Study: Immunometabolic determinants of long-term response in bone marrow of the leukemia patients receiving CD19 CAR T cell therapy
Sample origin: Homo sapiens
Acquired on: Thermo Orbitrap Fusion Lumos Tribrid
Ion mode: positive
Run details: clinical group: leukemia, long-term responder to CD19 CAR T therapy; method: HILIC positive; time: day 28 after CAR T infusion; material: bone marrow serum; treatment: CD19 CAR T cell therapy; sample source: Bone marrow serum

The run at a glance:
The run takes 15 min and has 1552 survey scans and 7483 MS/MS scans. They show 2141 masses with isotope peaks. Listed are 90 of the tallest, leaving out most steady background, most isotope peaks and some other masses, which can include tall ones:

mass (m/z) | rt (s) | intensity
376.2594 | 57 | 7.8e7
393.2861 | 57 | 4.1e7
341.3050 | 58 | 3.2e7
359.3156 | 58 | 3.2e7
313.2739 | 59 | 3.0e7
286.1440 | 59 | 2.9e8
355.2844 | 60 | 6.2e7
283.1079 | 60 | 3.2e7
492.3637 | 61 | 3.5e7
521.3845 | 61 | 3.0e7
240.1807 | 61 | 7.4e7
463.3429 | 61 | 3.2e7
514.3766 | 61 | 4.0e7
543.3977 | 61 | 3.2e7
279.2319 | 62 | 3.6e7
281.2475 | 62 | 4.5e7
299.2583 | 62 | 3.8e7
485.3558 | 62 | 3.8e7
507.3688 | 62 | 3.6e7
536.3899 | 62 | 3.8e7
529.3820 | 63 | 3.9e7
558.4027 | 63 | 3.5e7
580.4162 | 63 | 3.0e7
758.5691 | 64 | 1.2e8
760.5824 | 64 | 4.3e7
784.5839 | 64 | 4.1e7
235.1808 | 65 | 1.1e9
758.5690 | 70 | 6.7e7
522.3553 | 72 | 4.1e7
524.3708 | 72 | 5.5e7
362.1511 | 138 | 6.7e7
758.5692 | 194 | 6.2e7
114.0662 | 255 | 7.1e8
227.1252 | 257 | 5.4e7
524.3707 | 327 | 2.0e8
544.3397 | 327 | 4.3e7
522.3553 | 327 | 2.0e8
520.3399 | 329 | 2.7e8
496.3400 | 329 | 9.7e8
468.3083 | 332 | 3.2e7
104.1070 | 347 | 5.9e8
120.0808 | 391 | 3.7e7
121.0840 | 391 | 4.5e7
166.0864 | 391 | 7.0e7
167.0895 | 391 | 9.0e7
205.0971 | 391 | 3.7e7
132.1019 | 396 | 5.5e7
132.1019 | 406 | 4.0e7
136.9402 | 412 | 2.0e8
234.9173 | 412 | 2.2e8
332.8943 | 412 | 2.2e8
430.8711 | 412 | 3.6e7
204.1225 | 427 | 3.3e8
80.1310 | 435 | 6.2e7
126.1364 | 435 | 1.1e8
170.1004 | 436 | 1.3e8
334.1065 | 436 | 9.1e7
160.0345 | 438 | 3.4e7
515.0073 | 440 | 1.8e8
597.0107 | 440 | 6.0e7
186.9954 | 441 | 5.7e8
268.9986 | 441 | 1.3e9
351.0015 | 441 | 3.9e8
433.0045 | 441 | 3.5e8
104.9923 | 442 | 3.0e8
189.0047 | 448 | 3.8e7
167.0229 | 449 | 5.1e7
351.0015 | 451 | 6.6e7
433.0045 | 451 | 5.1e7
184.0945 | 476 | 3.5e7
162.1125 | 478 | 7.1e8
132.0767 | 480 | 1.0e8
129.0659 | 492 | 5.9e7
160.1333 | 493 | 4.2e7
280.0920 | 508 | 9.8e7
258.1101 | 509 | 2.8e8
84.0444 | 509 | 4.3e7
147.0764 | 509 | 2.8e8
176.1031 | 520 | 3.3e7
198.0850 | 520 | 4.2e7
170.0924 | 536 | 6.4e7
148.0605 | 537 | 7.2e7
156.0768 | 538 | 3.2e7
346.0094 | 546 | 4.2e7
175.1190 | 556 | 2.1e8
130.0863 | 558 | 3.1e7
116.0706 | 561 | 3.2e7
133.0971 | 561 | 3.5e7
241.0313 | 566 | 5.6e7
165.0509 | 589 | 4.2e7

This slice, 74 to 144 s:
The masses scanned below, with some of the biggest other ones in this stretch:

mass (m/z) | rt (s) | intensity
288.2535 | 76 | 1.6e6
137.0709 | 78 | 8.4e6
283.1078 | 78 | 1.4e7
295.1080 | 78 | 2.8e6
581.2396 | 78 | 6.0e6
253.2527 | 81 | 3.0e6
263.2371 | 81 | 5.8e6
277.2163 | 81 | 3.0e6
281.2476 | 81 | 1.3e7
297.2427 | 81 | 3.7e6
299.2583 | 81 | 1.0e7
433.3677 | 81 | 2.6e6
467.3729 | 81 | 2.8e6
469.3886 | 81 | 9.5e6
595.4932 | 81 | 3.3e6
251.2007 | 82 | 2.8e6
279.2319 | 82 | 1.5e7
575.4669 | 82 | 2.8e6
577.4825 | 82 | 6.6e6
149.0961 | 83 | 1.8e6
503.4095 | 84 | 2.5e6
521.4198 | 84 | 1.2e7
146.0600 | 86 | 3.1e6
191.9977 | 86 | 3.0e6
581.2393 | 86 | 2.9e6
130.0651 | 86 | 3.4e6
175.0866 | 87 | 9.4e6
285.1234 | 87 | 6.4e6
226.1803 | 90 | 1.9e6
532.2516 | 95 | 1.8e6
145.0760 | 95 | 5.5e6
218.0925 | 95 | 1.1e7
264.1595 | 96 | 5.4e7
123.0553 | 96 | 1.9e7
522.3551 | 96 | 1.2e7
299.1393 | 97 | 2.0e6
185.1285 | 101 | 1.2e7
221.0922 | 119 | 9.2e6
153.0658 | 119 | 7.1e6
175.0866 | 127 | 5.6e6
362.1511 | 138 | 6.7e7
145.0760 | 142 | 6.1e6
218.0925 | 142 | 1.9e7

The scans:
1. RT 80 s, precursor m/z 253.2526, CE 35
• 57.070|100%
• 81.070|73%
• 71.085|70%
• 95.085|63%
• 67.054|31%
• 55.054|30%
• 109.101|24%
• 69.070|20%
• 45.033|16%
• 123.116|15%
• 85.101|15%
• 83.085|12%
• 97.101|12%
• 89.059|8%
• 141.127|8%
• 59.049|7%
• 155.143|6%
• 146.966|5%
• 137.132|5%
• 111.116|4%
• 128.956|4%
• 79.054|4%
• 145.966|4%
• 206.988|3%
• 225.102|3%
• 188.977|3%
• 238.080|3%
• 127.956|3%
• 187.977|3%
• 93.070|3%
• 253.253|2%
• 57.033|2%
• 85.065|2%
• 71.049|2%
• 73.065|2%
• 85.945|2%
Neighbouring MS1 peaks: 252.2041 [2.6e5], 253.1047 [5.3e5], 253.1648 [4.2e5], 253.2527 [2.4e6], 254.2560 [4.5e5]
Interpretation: Composition C17H33O+; not identified further. Likely class: Fatty Acyls.
Peak assignments: m/z 253.253 C17H33O+ precursor | m/z 155.143 C10H19O+ (loss of C7H14) | m/z 141.127 C9H17O+ | m/z 137.132 C10H17+ | m/z 123.116 C9H15+ | m/z 109.101 C8H13+ | m/z 97.101 C7H13+ | m/z 95.085 C7H11+ | m/z 85.101 C6H13+ | m/z 83.085 C6H11+ | m/z 81.070 C6H9+ | m/z 71.085 C5H11+ | m/z 69.070 C5H9+ | m/z 67.054 C5H7+ | m/z 59.049 C3H7O+ | m/z 57.070 C4H9+ | m/z 55.054 C4H7+ | m/z 45.033 C2H5O+

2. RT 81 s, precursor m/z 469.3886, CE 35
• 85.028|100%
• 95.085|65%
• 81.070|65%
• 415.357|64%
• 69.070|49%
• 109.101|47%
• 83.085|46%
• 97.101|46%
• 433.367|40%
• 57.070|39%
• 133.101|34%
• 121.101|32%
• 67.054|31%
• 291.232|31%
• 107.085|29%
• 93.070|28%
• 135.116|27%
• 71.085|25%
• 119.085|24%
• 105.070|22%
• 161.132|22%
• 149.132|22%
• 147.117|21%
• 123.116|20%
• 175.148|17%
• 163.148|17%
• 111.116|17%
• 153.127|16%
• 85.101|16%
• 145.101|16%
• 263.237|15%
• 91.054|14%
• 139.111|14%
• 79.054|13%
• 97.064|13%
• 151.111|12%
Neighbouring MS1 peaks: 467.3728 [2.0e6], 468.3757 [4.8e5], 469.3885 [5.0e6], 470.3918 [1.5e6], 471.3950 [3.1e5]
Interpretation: Formula C28H52O5 ([M+H]+), rings plus double bonds: 3. No structure assigned.
Peak assignments: m/z 433.367 C28H49O3+ (loss of 2 H2O) | m/z 415.357 C28H47O2+ (loss of 3 H2O) | m/z 263.237 C18H31O+ | m/z 175.148 C13H19+ | m/z 163.148 C12H19+ | m/z 161.132 C12H17+ | m/z 153.127 C10H17O+ | m/z 151.111 C10H15O+ | m/z 149.132 C11H17+ | m/z 147.117 C11H15+ | m/z 145.101 C11H13+ | m/z 139.111 C9H15O+ | m/z 135.116 C10H15+ | m/z 133.101 C10H13+ | m/z 123.116 C9H15+ | m/z 121.101 C9H13+ | m/z 119.085 C9H11+ | m/z 111.116 C8H15+ | m/z 109.101 C8H13+ | m/z 107.085 C8H11+ | m/z 105.070 C8H9+ | m/z 97.101 C7H13+ | m/z 97.064 C6H9O+ | m/z 95.085 C7H11+ | m/z 93.070 C7H9+ | m/z 91.054 C7H7+ | m/z 85.101 C6H13+ | m/z 85.028 C4H5O2+ | m/z 83.085 C6H11+ | m/z 81.070 C6H9+ | m/z 79.054 C6H7+ | m/z 71.085 C5H11+ | m/z 69.070 C5H9+ | m/z 67.054 C5H7+ | m/z 57.070 C4H9+

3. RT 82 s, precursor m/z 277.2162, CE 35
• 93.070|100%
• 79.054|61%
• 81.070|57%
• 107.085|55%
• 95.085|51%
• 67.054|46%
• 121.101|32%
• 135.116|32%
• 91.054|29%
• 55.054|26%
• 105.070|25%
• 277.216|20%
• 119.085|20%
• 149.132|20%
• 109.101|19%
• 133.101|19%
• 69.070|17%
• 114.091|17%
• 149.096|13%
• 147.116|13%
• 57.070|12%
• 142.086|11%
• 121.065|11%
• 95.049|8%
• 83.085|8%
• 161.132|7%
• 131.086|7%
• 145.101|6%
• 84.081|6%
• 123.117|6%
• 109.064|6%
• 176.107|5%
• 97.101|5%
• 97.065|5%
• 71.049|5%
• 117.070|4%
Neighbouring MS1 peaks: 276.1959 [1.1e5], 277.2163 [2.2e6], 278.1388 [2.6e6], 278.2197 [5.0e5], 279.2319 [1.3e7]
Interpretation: Composition C18H29O2+; not identified further.
Peak assignments: m/z 277.216 C18H29O2+ precursor | m/z 161.132 C12H17+ | m/z 149.132 C11H17+ | m/z 149.096 C10H13O+ | m/z 147.116 C11H15+ | m/z 145.101 C11H13+ | m/z 135.116 C10H15+ | m/z 133.101 C10H13+ | m/z 131.086 C10H11+ | m/z 123.117 C9H15+ | m/z 121.101 C9H13+ | m/z 121.065 C8H9O+ | m/z 119.085 C9H11+ | m/z 117.070 C9H9+ | m/z 109.101 C8H13+ | m/z 109.064 C7H9O+ | m/z 107.085 C8H11+ | m/z 105.070 C8H9+ | m/z 97.101 C7H13+ | m/z 97.065 C6H9O+ | m/z 95.085 C7H11+ | m/z 95.049 C6H7O+ | m/z 93.070 C7H9+ | m/z 91.054 C7H7+ | m/z 83.085 C6H11+ | m/z 81.070 C6H9+ | m/z 79.054 C6H7+ | m/z 71.049 C4H7O+ | m/z 69.070 C5H9+ | m/z 67.054 C5H7+ | m/z 57.070 C4H9+ | m/z 55.054 C4H7+

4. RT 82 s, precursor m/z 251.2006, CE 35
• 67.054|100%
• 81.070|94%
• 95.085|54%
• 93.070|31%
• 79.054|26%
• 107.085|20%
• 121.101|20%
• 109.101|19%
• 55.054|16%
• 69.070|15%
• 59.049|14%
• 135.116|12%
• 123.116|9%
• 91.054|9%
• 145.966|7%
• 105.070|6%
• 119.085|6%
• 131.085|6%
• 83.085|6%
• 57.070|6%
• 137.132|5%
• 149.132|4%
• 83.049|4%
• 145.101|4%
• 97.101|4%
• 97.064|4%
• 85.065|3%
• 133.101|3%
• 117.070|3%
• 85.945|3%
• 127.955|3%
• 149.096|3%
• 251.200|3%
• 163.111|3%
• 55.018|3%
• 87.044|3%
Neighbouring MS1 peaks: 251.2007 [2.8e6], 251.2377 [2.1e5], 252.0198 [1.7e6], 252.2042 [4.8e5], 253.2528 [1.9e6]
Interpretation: Composition C16H27O2+; not identified further. Likely class: Fatty Acyls.
Peak assignments: m/z 251.200 C16H27O2+ precursor | m/z 149.132 C11H17+ | m/z 137.132 C10H17+ | m/z 135.116 C10H15+ | m/z 131.085 C10H11+ | m/z 123.116 C9H15+ | m/z 121.101 C9H13+ | m/z 119.085 C9H11+ | m/z 109.101 C8H13+ | m/z 107.085 C8H11+ | m/z 105.070 C8H9+ | m/z 95.085 C7H11+ | m/z 93.070 C7H9+ | m/z 91.054 C7H7+ | m/z 83.085 C6H11+ | m/z 81.070 C6H9+ | m/z 79.054 C6H7+ | m/z 69.070 C5H9+ | m/z 67.054 C5H7+ | m/z 59.049 C3H7O+ | m/z 57.070 C4H9+ | m/z 55.054 C4H7+

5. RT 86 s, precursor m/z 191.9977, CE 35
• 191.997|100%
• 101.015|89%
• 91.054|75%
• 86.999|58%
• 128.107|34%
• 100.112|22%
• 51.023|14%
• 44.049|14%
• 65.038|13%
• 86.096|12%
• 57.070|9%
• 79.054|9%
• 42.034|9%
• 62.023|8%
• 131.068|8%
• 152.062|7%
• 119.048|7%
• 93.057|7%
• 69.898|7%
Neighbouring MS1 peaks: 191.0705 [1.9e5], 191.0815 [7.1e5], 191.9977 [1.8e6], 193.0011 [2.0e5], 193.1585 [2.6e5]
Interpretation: Tentatively Clopidol, Cc1[nH]c(C)c(Cl)c(=O)c1Cl or a related isomer (C7H7Cl2NO, [M+H]+).
Peak assignments: m/z 191.997 C7H8Cl2NO+ precursor | m/z 101.015 C5H6Cl+ (loss of C2H2ClNO) | m/z 91.054 C7H7+ | m/z 86.999 C4H4Cl+ | m/z 79.054 C6H7+ | m/z 65.038 C5H5+ | m/z 51.023 C4H3+ | m/z 44.049 C2H6N+ | m/z 42.034 C2H4N+
Chance of each structure for C7H7Cl2NO [M+H]+: Clopidol, Cc1[nH]c(C)c(Cl)c(=O)c1Cl: 0.47 | Cc1c(Cl)cc(Cl)c(=O)n1C (in silico): 0.09 | something else: 0.44

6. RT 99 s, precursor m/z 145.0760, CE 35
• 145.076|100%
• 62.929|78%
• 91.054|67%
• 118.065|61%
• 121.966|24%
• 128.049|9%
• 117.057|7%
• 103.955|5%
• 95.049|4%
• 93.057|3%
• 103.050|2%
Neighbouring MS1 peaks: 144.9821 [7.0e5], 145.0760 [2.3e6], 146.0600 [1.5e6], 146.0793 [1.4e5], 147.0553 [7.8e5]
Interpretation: C9H9N2+; most likely C9H8N2 as [M+H]+. No structure assigned.
Peak assignments: m/z 145.076 C9H9N2+ precursor | m/z 128.049 C9H6N+ (loss of NH3) | m/z 118.065 C8H8N+ (loss of HCN) | m/z 91.054 C7H7+ (loss of C2H2N2)
Chance of each structure for C9H8N2 [M+H]+: 3-Aminoquinoline, Nc1cnc2ccccc2c1: 0.25 | 5-aminoisoquinoline, Nc1cccc2cnccc12: 0.06 | something else: 0.69

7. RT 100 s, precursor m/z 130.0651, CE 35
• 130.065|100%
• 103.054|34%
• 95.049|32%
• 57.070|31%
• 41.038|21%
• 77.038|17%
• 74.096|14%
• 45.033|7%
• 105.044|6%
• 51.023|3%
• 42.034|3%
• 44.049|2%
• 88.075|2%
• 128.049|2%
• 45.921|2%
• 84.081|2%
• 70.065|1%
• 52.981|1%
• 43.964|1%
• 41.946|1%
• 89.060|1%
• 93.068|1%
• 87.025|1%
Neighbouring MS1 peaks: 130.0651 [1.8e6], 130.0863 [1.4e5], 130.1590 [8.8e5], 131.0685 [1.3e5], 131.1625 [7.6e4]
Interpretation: Composition C9H8N+; not identified further.

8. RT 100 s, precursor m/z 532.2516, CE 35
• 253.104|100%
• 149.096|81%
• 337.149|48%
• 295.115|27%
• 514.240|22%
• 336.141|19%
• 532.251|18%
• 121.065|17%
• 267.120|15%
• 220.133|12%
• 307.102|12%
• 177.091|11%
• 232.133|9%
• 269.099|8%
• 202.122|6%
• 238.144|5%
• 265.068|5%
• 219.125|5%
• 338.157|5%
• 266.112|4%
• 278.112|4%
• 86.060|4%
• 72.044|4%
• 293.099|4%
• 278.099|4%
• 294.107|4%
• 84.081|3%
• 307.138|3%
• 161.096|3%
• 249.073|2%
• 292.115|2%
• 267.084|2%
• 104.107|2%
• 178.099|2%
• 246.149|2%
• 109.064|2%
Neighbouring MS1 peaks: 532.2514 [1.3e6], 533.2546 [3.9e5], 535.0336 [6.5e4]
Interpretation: Ranked ion formulas (unconfirmed): C26H39NNaO9+, score 0.85. The first would be C26H39NO9 as [M+Na]+. Under C26H39NNaO9+: assigned ions: 514.240 C26H37NNaO8+, 338.157 C15H25NNaO6+, 337.149 C14H25O9+, 336.141 C15H23NNaO6+, 295.115 C13H20NaO6+, 269.099 C11H18NaO6+, 267.120 C12H20NaO5+, 265.068 C11H14NaO6+, 253.104 C11H18NaO5+, 238.144 C13H20NO3+, 232.133 C14H18NO2+, 220.133 C13H18NO2+, 202.122 C13H16NO+, 177.091 C11H13O2+, 149.096 C10H13O+, 121.065 C8H9O+. Precursor loses H2O to 514.240.

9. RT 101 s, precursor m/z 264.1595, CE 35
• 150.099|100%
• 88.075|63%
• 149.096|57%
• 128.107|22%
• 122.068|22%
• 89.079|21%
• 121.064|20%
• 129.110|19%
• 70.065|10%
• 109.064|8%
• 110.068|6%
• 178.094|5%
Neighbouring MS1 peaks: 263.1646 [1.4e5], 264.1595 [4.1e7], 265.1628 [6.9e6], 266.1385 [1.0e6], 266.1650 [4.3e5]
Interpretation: C15H22NO3+; most likely C15H21NO3 as [M+H]+. No structure assigned.
Peak assignments: m/z 149.096 C10H13O+ | m/z 128.107 C7H14NO+ | m/z 121.064 C8H9O+ | m/z 109.064 C7H9O+ | m/z 88.075 C4H10NO+ | m/z 70.065 C4H8N+
Chance of each structure for C15H21NO3 [M+H]+: 1-(4-methoxyphenyl)-2-methyl-2-morpholin-4-ylpropan-1-one, COc1ccc(C(=O)C(C)(C)N2CCOCC2)cc1: 0.27 | 1-(3-methoxyphenyl)-2-methyl-2-morpholin-4-ylpropan-1-one, COc1cccc(C(=O)C(C)(C)N2CCOCC2)c1: 0.05 | 2-(4-methoxyphenyl)-2-methyl-1-morpholin-4-ylpropan-1-one, COc1ccc(C(C)(C)C(=O)N2CCOCC2)cc1: 0.04 | something else: 0.64

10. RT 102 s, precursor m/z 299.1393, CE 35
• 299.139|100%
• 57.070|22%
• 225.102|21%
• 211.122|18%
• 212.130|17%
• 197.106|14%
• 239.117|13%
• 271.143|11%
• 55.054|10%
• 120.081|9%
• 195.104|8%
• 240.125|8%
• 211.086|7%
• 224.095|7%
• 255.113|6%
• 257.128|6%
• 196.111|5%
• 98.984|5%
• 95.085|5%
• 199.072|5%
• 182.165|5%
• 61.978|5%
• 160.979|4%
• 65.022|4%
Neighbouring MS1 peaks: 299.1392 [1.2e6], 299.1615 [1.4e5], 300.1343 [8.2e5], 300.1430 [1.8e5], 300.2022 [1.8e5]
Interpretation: Tentative composition C17H19N2O3+. This scan alone may not settle the call.
Peak assignments: m/z 299.139 C17H19N2O3+ precursor | m/z 271.143 C16H19N2O2+ (loss of CO) | m/z 257.128 C15H17N2O2+ (loss of C2H2O) | m/z 255.113 C15H15N2O2+ (loss of C2H4O) | m/z 240.125 C15H16N2O+• | m/z 239.117 C15H15N2O+ (loss of C2H4O2) | m/z 225.102 C14H13N2O+ (loss of C3H6O2) | m/z 212.130 C14H16N2+• | m/z 211.122 C14H15N2+ (loss of C3H4O3) | m/z 211.086 C13H11N2O+ (loss of C4H8O2) | m/z 197.106 C13H13N2+ | m/z 196.111 C14H14N+ | m/z 195.104 C14H13N+• | m/z 120.081 C8H10N+ | m/z 95.085 C7H11+ | m/z 57.070 C4H9+ | m/z 55.054 C4H7+

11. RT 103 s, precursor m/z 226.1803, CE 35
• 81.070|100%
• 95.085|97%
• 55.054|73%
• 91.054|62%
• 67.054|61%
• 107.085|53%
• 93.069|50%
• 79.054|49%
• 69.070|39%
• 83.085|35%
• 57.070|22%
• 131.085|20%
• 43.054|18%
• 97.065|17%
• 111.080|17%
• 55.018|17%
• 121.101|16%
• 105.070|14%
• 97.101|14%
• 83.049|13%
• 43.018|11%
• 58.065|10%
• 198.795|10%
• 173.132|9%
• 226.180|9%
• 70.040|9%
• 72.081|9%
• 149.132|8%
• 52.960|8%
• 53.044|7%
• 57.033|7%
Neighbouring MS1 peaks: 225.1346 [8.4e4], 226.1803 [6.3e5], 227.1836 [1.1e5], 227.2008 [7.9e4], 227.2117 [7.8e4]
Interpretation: Composition C13H24NO2+; not identified further.
Peak assignments: m/z 226.180 C13H24NO2+ precursor | m/z 173.132 C13H17+ (loss of 2 H2O + NH3) | m/z 149.132 C11H17+ (loss of C2H7NO2) | m/z 131.085 C10H11+ | m/z 121.101 C9H13+ | m/z 111.080 C7H11O+ | m/z 107.085 C8H11+ | m/z 105.070 C8H9+ | m/z 97.101 C7H13+ | m/z 97.065 C6H9O+ | m/z 95.085 C7H11+ | m/z 93.069 C7H9+ | m/z 91.054 C7H7+ | m/z 83.085 C6H11+ | m/z 83.049 C5H7O+ | m/z 81.070 C6H9+ | m/z 79.054 C6H7+ | m/z 72.081 C4H10N+ | m/z 69.070 C5H9+ | m/z 67.054 C5H7+ | m/z 58.065 C3H8N+ | m/z 57.070 C4H9+ | m/z 57.033 C3H5O+ | m/z 55.054 C4H7+ | m/z 55.018 C3H3O+ | m/z 43.054 C3H7+ | m/z 43.018 C2H3O+

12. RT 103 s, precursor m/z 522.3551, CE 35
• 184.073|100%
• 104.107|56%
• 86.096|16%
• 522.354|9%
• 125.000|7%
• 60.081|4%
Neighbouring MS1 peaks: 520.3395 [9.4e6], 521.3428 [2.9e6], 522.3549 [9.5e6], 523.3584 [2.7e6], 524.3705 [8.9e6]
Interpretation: Lipid: LPC 18:1 (C26H52NO7P, [M+H]+).
Peak assignments: m/z 522.354 C26H53NO7P+ precursor | m/z 184.073 C5H15NO4P+ | m/z 125.000 C2H6O4P+ | m/z 104.107 C5H14NO+ | m/z 86.096 C5H12N+ | m/z 60.081 C3H10N+

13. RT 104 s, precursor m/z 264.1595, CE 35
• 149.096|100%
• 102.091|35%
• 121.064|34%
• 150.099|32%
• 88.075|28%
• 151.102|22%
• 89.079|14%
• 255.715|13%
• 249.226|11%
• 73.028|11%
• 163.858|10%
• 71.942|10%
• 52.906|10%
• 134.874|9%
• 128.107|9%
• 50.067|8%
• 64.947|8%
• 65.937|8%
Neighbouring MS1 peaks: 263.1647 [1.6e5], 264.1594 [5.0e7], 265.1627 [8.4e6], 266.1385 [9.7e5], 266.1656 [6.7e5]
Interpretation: C15H22NO3+; most likely C15H21NO3 as [M+H]+. No structure assigned.
Peak assignments: m/z 149.096 C10H13O+ | m/z 128.107 C7H14NO+ | m/z 121.064 C8H9O+ | m/z 102.091 C5H12NO+ | m/z 88.075 C4H10NO+ | m/z 73.028 C3H5O2+
Chance of each structure for C15H21NO3 [M+H]+: 2-(4-methoxyphenyl)-2-methyl-1-morpholin-4-ylpropan-1-one, COc1ccc(C(C)(C)C(=O)N2CCOCC2)cc1: 0.06 | 1-(4-methoxyphenyl)-2-methyl-2-morpholin-4-ylpropan-1-one, COc1ccc(C(=O)C(C)(C)N2CCOCC2)cc1: 0.04 | 2-(2-methoxyphenyl)-2-methyl-1-morpholin-4-ylpropan-1-one, COc1ccccc1C(C)(C)C(=O)N1CCOCC1: 0.03 | something else: 0.87

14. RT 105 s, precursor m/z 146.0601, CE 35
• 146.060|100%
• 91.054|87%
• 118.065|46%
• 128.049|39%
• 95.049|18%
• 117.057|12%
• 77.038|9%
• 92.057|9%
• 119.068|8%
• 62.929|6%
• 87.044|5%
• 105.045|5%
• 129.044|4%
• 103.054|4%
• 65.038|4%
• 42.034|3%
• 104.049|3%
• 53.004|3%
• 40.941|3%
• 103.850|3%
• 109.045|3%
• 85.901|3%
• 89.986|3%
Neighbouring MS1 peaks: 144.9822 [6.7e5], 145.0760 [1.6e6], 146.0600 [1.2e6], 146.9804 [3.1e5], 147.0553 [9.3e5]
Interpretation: Composition C9H8NO+; not identified further.
Peak assignments: m/z 146.060 C9H8NO+ precursor | m/z 128.049 C9H6N+ (loss of H2O) | m/z 118.065 C8H8N+ (loss of CO) | m/z 117.057 C8H7N+• | m/z 103.054 C8H7+ (loss of HNCO) | m/z 91.054 C7H7+ (loss of C2HNO) | m/z 77.038 C6H5+ (loss of C3H3NO) | m/z 65.038 C5H5+ (loss of C4H3NO)

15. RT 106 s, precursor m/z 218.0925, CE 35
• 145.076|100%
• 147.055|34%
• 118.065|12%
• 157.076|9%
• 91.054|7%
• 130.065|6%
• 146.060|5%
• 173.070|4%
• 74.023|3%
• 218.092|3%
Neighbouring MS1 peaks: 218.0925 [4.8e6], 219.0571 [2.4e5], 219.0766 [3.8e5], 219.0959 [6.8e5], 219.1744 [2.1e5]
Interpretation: C11H12N3O2+; most likely C11H11N3O2 as [M+H]+. No structure assigned.
Peak assignments: m/z 218.092 C11H12N3O2+ precursor | m/z 157.076 C10H9N2+ (loss of CH3NO2) | m/z 147.055 C8H7N2O+ (loss of C3H5NO) | m/z 146.060 C9H8NO+ (loss of C2H4N2O) | m/z 145.076 C9H9N2+ (loss of C2H3NO2) | m/z 130.065 C9H8N+ (loss of C2H4N2O2) | m/z 118.065 C8H8N+ | m/z 91.054 C7H7+

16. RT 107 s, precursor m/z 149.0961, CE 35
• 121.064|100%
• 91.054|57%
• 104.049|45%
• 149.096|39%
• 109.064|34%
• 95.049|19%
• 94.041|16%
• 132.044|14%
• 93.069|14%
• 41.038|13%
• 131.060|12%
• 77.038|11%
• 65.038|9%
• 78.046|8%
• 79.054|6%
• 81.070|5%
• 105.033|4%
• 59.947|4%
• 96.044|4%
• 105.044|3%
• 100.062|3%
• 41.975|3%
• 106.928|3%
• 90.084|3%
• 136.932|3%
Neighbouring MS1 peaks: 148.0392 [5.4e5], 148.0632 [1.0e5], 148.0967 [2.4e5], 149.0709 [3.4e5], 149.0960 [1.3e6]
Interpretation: Composition C10H13O+; not identified further.
Peak assignments: m/z 149.096 C10H13O+ precursor | m/z 121.064 C8H9O+ (loss of C2H4) | m/z 109.064 C7H9O+ (loss of C3H4) | m/z 105.033 C7H5O+ (loss of C3H8) | m/z 95.049 C6H7O+ (loss of C4H6) | m/z 94.041 C6H6O+• | m/z 93.069 C7H9+ (loss of C3H4O) | m/z 91.054 C7H7+ (loss of C3H6O) | m/z 81.070 C6H9+ (loss of C4H4O) | m/z 79.054 C6H7+ (loss of C4H6O) | m/z 77.038 C6H5+ (loss of C4H8O) | m/z 65.038 C5H5+ (loss of C5H8O) | m/z 41.038 C3H5+
Chance of each structure for C10H12O [M+H]+: Anethole, CC=Cc1ccc(OC)cc1: 0.29 | something else: 0.71

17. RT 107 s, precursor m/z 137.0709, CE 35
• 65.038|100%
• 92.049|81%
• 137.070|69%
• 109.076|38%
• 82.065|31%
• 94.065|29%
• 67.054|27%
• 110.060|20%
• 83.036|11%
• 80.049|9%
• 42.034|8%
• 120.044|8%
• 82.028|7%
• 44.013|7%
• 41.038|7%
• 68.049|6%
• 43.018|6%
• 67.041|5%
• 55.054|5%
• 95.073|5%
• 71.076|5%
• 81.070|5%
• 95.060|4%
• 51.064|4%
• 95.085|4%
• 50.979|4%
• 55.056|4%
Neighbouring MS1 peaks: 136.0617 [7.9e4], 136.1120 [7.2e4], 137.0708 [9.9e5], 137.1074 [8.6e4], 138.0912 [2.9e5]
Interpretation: Composition C7H9N2O+; not identified further.
Peak assignments: m/z 137.070 C7H9N2O+ precursor | m/z 120.044 C7H6NO+ (loss of NH3) | m/z 110.060 C6H8NO+ (loss of HCN) | m/z 109.076 C6H9N2+ (loss of CO) | m/z 95.060 C5H7N2+ (loss of C2H2O) | m/z 94.065 C6H8N+ (loss of HNCO) | m/z 92.049 C6H6N+ (loss of CH3NO) | m/z 82.065 C5H8N+ (loss of C2HNO) | m/z 82.028 C4H4NO+ (loss of C3H5N) | m/z 81.070 C6H9+ (loss of CN2O) | m/z 80.049 C5H6N+ (loss of C2H3NO) | m/z 68.049 C4H6N+ (loss of C3H3NO) | m/z 67.054 C5H7+ (loss of C2H2N2O) | m/z 65.038 C5H5+ (loss of C2H4N2O) | m/z 55.054 C4H7+ (loss of C3H2N2O) | m/z 44.013 CH2NO+ (loss of C6H7N) | m/z 43.018 C2H3O+ (loss of C5H6N2) | m/z 42.034 C2H4N+ (loss of C5H5NO) | m/z 41.038 C3H5+ (loss of C4H4N2O)

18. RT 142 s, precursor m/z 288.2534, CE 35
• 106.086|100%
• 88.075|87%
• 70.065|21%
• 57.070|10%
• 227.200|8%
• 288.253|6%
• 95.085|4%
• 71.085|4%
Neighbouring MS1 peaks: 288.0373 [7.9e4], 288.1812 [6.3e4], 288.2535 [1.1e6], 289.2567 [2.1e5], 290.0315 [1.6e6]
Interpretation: Neutral formula C16H33NO3 ([M+H]+); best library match Lauryl diethanolamide, SMILES CCCCCCCCCCCC(=O)N(CCO)CCO. Chain, branch and double-bond positions are not determined. Belongs to Lipids and lipid-like molecules > Fatty Acyls.
Peak assignments: m/z 288.253 C16H34NO3+ precursor | m/z 227.200 C14H27O2+ (loss of C2H7NO) | m/z 106.086 C4H12NO2+ | m/z 95.085 C7H11+ | m/z 88.075 C4H10NO+ | m/z 71.085 C5H11+ | m/z 70.065 C4H8N+ | m/z 57.070 C4H9+

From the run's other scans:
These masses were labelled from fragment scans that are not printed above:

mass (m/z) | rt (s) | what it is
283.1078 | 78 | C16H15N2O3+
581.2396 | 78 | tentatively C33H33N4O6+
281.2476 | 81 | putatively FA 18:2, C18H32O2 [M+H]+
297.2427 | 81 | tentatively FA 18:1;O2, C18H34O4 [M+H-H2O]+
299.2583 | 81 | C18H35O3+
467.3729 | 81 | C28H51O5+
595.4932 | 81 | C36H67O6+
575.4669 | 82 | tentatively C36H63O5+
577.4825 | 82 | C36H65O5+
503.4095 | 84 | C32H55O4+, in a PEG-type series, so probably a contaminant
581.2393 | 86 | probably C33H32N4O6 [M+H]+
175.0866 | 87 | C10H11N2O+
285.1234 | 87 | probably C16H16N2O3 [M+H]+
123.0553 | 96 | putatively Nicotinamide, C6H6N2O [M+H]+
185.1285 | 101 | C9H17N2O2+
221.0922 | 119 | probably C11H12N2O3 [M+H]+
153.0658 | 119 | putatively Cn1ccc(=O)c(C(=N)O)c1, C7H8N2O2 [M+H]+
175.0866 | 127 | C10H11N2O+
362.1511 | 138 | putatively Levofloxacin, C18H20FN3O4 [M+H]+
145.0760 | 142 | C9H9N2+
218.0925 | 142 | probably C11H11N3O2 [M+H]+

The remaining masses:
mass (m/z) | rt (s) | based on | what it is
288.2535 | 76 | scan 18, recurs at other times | putatively Lauryl diethanolamide or an isomer, C16H33NO3 [M+H]+, usually a lab contaminant (perhaps background, or a peak's tail)
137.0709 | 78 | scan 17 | C7H9N2O+
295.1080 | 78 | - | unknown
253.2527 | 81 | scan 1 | C17H33O+
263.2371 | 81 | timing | probably [M+H-H2O]+ of the molecule that gives 281.2476 (putatively FA 18:2)
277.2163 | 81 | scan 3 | C18H29O2+
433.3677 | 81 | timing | probably [M+H-2H2O]+ of the molecule that gives 469.3886 (C28H52O5)
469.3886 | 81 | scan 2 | probably C28H52O5 [M+H]+
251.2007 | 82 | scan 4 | C16H27O2+
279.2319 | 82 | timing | probably [M+H-2H2O]+ of the molecule that gives 297.2427 (tentatively FA 18:1;O2)
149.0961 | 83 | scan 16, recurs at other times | C10H13O+ (perhaps background, or a peak's tail)
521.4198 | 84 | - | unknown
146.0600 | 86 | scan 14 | C9H8NO+
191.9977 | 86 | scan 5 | tentatively Clopidol or an isomer, C7H7Cl2NO [M+H]+
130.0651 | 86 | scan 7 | probably C9H8N+
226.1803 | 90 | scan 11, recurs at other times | C13H24NO2+ (perhaps background, or a peak's tail)
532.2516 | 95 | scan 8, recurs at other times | unknown (perhaps background, or a peak's tail)
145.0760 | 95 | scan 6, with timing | C9H9N2+, probably an in-source fragment of the molecule that gives 218.0925 (C11H11N3O2)
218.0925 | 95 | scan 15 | probably C11H11N3O2 [M+H]+
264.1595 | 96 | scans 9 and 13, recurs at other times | probably C15H21NO3 [M+H]+ (perhaps background, or a peak's tail)
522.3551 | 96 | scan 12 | LPC 18:1, C26H52NO7P [M+H]+
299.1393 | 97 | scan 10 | tentatively C17H19N2O3+

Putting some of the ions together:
- At 81 s, 2 masses probably come from one molecule, putatively FA 18:2 (C18H32O2): 281.2476 [M+H]+ and 263.2371 [M+H-H2O]+.
- At 81 s, 2 masses probably come from one molecule, tentatively FA 18:1;O2 (C18H34O4): 297.2427 [M+H-H2O]+ and 279.2319 [M+H-2H2O]+.
- At 81 s, 2 masses probably come from one molecule, C28H52O5: 469.3886 [M+H]+ and 433.3677 [M+H-2H2O]+.
- At 95 s, 2 masses probably come from one molecule, C11H11N3O2: 218.0925 [M+H]+ and 145.0760 fragment.